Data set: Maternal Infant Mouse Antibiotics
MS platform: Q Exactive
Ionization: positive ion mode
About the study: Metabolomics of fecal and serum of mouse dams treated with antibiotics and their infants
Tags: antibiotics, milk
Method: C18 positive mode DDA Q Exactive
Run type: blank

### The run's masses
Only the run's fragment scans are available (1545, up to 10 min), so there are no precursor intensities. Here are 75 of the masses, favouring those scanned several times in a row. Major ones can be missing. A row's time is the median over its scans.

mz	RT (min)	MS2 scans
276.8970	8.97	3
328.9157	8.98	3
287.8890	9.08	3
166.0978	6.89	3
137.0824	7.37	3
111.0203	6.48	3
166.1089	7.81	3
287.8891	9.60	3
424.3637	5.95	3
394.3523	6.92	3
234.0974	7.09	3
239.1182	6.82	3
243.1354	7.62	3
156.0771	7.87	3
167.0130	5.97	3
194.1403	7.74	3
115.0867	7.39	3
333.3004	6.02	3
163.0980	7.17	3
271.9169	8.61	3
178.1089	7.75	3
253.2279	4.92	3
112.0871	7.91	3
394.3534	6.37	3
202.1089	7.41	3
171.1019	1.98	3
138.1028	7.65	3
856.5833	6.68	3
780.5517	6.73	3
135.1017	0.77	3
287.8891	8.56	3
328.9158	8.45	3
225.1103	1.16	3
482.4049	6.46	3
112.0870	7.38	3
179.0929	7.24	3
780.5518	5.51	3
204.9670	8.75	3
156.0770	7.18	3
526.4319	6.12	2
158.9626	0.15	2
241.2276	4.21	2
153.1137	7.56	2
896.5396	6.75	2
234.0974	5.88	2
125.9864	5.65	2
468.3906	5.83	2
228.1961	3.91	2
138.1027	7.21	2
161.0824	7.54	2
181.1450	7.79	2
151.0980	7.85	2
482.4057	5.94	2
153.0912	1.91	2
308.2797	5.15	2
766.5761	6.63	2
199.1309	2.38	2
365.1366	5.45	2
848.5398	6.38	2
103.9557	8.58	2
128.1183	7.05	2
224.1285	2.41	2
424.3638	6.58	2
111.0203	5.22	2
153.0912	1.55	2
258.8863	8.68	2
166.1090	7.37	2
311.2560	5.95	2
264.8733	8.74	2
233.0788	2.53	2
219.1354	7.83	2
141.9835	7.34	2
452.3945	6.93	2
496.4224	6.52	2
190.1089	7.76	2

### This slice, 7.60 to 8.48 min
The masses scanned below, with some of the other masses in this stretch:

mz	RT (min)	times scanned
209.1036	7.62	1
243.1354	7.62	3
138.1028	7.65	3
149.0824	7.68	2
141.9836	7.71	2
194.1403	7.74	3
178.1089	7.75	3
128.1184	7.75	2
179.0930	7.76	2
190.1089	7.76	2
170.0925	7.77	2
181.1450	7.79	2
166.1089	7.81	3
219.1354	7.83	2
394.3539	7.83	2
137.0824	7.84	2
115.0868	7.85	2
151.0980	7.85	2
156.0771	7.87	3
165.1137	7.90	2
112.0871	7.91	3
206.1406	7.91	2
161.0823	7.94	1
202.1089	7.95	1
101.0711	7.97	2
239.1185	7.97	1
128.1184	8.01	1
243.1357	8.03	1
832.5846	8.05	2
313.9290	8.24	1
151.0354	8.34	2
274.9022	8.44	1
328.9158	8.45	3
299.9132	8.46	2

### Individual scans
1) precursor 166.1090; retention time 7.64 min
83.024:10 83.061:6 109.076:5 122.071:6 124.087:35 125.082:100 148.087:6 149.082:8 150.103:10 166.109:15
Composition C7H12N5+; not identified further.
Peak formulas, by exact mass:
83.061 C4H7N2+ loss of C3H5N3
109.076 C6H9N2+ loss of CH3N3
122.071 C6H8N3+ loss of CH4N2
124.087 C6H10N3+ loss of CH2N2
125.082 C5H9N4+ loss of C2H3N
149.082 C7H9N4+ loss of NH3
166.109 C7H12N5+ precursor

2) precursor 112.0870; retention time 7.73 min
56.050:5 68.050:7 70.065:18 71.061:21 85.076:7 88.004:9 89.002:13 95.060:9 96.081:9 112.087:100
Composition C5H10N3+; not identified further.
Peak formulas, by exact mass:
56.050 C3H6N+ loss of C2H4N2
68.050 C4H6N+ loss of CH4N2
70.065 C4H8N+ loss of CH2N2
71.061 C3H7N2+ loss of C2H3N
85.076 C4H9N2+ loss of HCN
95.060 C5H7N2+ loss of NH3
112.087 C5H10N3+ precursor

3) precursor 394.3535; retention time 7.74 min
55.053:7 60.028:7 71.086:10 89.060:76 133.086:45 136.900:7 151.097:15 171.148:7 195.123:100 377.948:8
Ion C21H48NO5+, likely [M+NH4]+ of C21H44O5; structure open. Likely class: Organooxygen compounds.
Peak formulas, by exact mass:
71.086 C5H11+
151.097 C6H15O4+
195.123 C8H19O5+ loss of C13H29N
Possible structures for C21H44O5 [M+NH4]+ (probability):
13% 2-[2-[2-(2-tridecoxyethoxy)ethoxy]ethoxy]ethanol, CCCCCCCCCCCCCOCCOCCOCCOCCO
6% 2-[2-[2-(2-tridecan-7-yloxyethoxy)ethoxy]ethoxy]ethanol, CCCCCCC(CCCCCC)OCCOCCOCCOCCO
4% CCCCCCCCCCCC(C)OCCOCCOCCOCCO (in silico)
77% other

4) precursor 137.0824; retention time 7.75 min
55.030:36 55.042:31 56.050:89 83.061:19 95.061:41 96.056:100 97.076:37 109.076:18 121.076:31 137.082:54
Composition C6H9N4+; not identified further.
Peak formulas, by exact mass:
55.030 C2H3N2+ loss of C4H6N2
56.050 C3H6N+ loss of C3H3N3
83.061 C4H7N2+ loss of C2H2N2
95.061 C5H7N2+ loss of CH2N2
96.056 C4H6N3+ loss of C2H3N
97.076 C5H9N2+ loss of CN2
137.082 C6H9N4+ precursor

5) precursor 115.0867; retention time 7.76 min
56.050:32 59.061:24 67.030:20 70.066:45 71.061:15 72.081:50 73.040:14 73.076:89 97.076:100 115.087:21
Ion C5H11N2O+, likely [M+H]+ of C5H10N2O; structure open.
Peak formulas, by exact mass:
56.050 C3H6N+ loss of C2H5NO
59.061 C2H7N2+ loss of C3H4O
67.030 C3H3N2+
70.066 C4H8N+ loss of CH3NO
71.061 C3H7N2+ loss of C2H4O
72.081 C4H10N+ loss of HNCO
73.040 C2H5N2O+ loss of C3H6
73.076 C3H9N2+ loss of C2H2O
97.076 C5H9N2+ loss of H2O
115.087 C5H11N2O+ precursor

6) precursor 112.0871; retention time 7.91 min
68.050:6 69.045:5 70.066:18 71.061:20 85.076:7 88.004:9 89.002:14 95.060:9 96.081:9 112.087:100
Composition C5H10N3+; not identified further.
Peak formulas, by exact mass:
68.050 C4H6N+ loss of CH4N2
69.045 C3H5N2+ loss of C2H5N
70.066 C4H8N+ loss of CH2N2
71.061 C3H7N2+ loss of C2H3N
85.076 C4H9N2+ loss of HCN
95.060 C5H7N2+ loss of NH3
112.087 C5H10N3+ precursor

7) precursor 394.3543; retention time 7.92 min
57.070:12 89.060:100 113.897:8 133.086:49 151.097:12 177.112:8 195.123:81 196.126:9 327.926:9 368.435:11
Ion C21H48NO5+, likely [M+NH4]+ of C21H44O5; structure open.
Peak formulas, by exact mass:
57.070 C4H9+
151.097 C6H15O4+
195.123 C8H19O5+ loss of C13H29N
Possible structures for C21H44O5 [M+NH4]+ (probability):
13% 2-[2-[2-(2-tridecoxyethoxy)ethoxy]ethoxy]ethanol, CCCCCCCCCCCCCOCCOCCOCCOCCO
6% 2-[2-[2-(2-tridecan-7-yloxyethoxy)ethoxy]ethoxy]ethanol, CCCCCCC(CCCCCC)OCCOCCOCCOCCO
4% CCCCCCCCCCCC(C)OCCOCCOCCOCCO (in silico)
77% other

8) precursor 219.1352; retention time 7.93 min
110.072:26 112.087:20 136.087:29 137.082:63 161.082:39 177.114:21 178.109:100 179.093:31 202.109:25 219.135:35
Composition C10H15N6+; not identified further.
Peak formulas, by exact mass:
110.072 C5H8N3+ loss of C5H7N3
112.087 C5H10N3+ loss of C5H5N3
136.087 C7H10N3+ loss of C3H5N3
137.082 C6H9N4+ loss of C4H6N2
161.082 C8H9N4+ loss of C2H6N2
178.109 C8H12N5+ loss of C2H3N
202.109 C10H12N5+ loss of NH3
219.135 C10H15N6+ precursor

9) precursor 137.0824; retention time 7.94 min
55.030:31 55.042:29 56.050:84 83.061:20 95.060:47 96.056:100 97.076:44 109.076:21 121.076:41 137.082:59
Composition C6H9N4+; not identified further.
Peak formulas, by exact mass:
55.030 C2H3N2+ loss of C4H6N2
56.050 C3H6N+ loss of C3H3N3
83.061 C4H7N2+ loss of C2H2N2
95.060 C5H7N2+ loss of CH2N2
96.056 C4H6N3+ loss of C2H3N
97.076 C5H9N2+ loss of CN2
137.082 C6H9N4+ precursor

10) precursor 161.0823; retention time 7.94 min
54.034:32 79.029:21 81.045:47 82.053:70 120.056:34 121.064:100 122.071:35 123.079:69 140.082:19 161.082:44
Composition C8H9N4+; not identified further.
Peak formulas, by exact mass:
54.034 C3H4N+ loss of C5H5N3
79.029 C4H3N2+ loss of C4H6N2
81.045 C4H5N2+ loss of C4H4N2
120.056 C6H6N3+ loss of C2H3N
121.064 C6H7N3+•
122.071 C6H8N3+ loss of C2HN
161.082 C8H9N4+ precursor

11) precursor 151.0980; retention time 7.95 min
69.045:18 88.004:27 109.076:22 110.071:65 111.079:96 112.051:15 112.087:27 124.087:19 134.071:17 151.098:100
Composition C7H11N4+; not identified further.
Peak formulas, by exact mass:
69.045 C3H5N2+ loss of C4H6N2
109.076 C6H9N2+ loss of CH2N2
110.071 C5H8N3+ loss of C2H3N
112.087 C5H10N3+ loss of C2HN
124.087 C6H10N3+ loss of HCN
134.071 C7H8N3+ loss of NH3
151.098 C7H11N4+ precursor

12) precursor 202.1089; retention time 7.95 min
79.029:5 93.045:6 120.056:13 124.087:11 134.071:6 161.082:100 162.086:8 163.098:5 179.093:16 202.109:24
Composition C10H12N5+; not identified further.
Peak formulas, by exact mass:
79.029 C4H3N2+ loss of C6H9N3
93.045 C5H5N2+ loss of C5H7N3
120.056 C6H6N3+ loss of C4H6N2
124.087 C6H10N3+ loss of C4H2N2
134.071 C7H8N3+ loss of C3H4N2
161.082 C8H9N4+ loss of C2H3N
163.098 C8H11N4+ loss of C2HN
202.109 C10H12N5+ precursor

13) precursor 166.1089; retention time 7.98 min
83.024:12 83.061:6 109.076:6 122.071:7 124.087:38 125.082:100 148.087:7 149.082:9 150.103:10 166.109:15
Composition C7H12N5+; not identified further.
Peak formulas, by exact mass:
83.061 C4H7N2+ loss of C3H5N3
109.076 C6H9N2+ loss of CH3N3
122.071 C6H8N3+ loss of CH4N2
124.087 C6H10N3+ loss of CH2N2
125.082 C5H9N4+ loss of C2H3N
149.082 C7H9N4+ loss of NH3
166.109 C7H12N5+ precursor

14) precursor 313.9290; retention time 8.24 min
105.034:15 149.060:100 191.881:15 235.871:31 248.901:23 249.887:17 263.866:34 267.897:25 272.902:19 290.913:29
Likely inorganic or metal-containing ion.

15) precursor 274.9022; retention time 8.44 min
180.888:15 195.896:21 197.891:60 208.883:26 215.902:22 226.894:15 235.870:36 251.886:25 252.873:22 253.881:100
Likely inorganic or metal-containing ion.

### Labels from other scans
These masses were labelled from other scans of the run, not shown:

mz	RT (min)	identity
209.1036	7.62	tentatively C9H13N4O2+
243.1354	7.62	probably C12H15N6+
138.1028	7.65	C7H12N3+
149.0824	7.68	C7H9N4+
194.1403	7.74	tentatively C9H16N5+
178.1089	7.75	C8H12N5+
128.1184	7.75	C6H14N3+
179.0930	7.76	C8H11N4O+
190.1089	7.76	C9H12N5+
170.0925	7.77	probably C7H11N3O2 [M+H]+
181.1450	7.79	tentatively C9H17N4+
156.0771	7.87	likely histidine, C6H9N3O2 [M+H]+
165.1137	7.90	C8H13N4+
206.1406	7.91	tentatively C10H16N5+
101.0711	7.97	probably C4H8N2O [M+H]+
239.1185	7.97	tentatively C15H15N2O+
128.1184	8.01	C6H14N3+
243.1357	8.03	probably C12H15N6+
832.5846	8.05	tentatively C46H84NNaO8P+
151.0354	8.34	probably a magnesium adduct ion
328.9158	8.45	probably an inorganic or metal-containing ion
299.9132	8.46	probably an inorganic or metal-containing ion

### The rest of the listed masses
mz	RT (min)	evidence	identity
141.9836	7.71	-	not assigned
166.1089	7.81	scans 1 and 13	C7H12N5+
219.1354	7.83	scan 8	C10H15N6+
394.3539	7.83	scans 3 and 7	probably C21H44O5 [M+NH4]+
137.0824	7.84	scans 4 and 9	C6H9N4+
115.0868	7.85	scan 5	probably C5H10N2O [M+H]+
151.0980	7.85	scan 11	C7H11N4+
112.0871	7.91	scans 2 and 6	C5H10N3+
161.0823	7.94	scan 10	C8H9N4+
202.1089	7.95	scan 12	C10H12N5+
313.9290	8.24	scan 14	probably an inorganic or metal-containing ion
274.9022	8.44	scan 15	probably an inorganic or metal-containing ion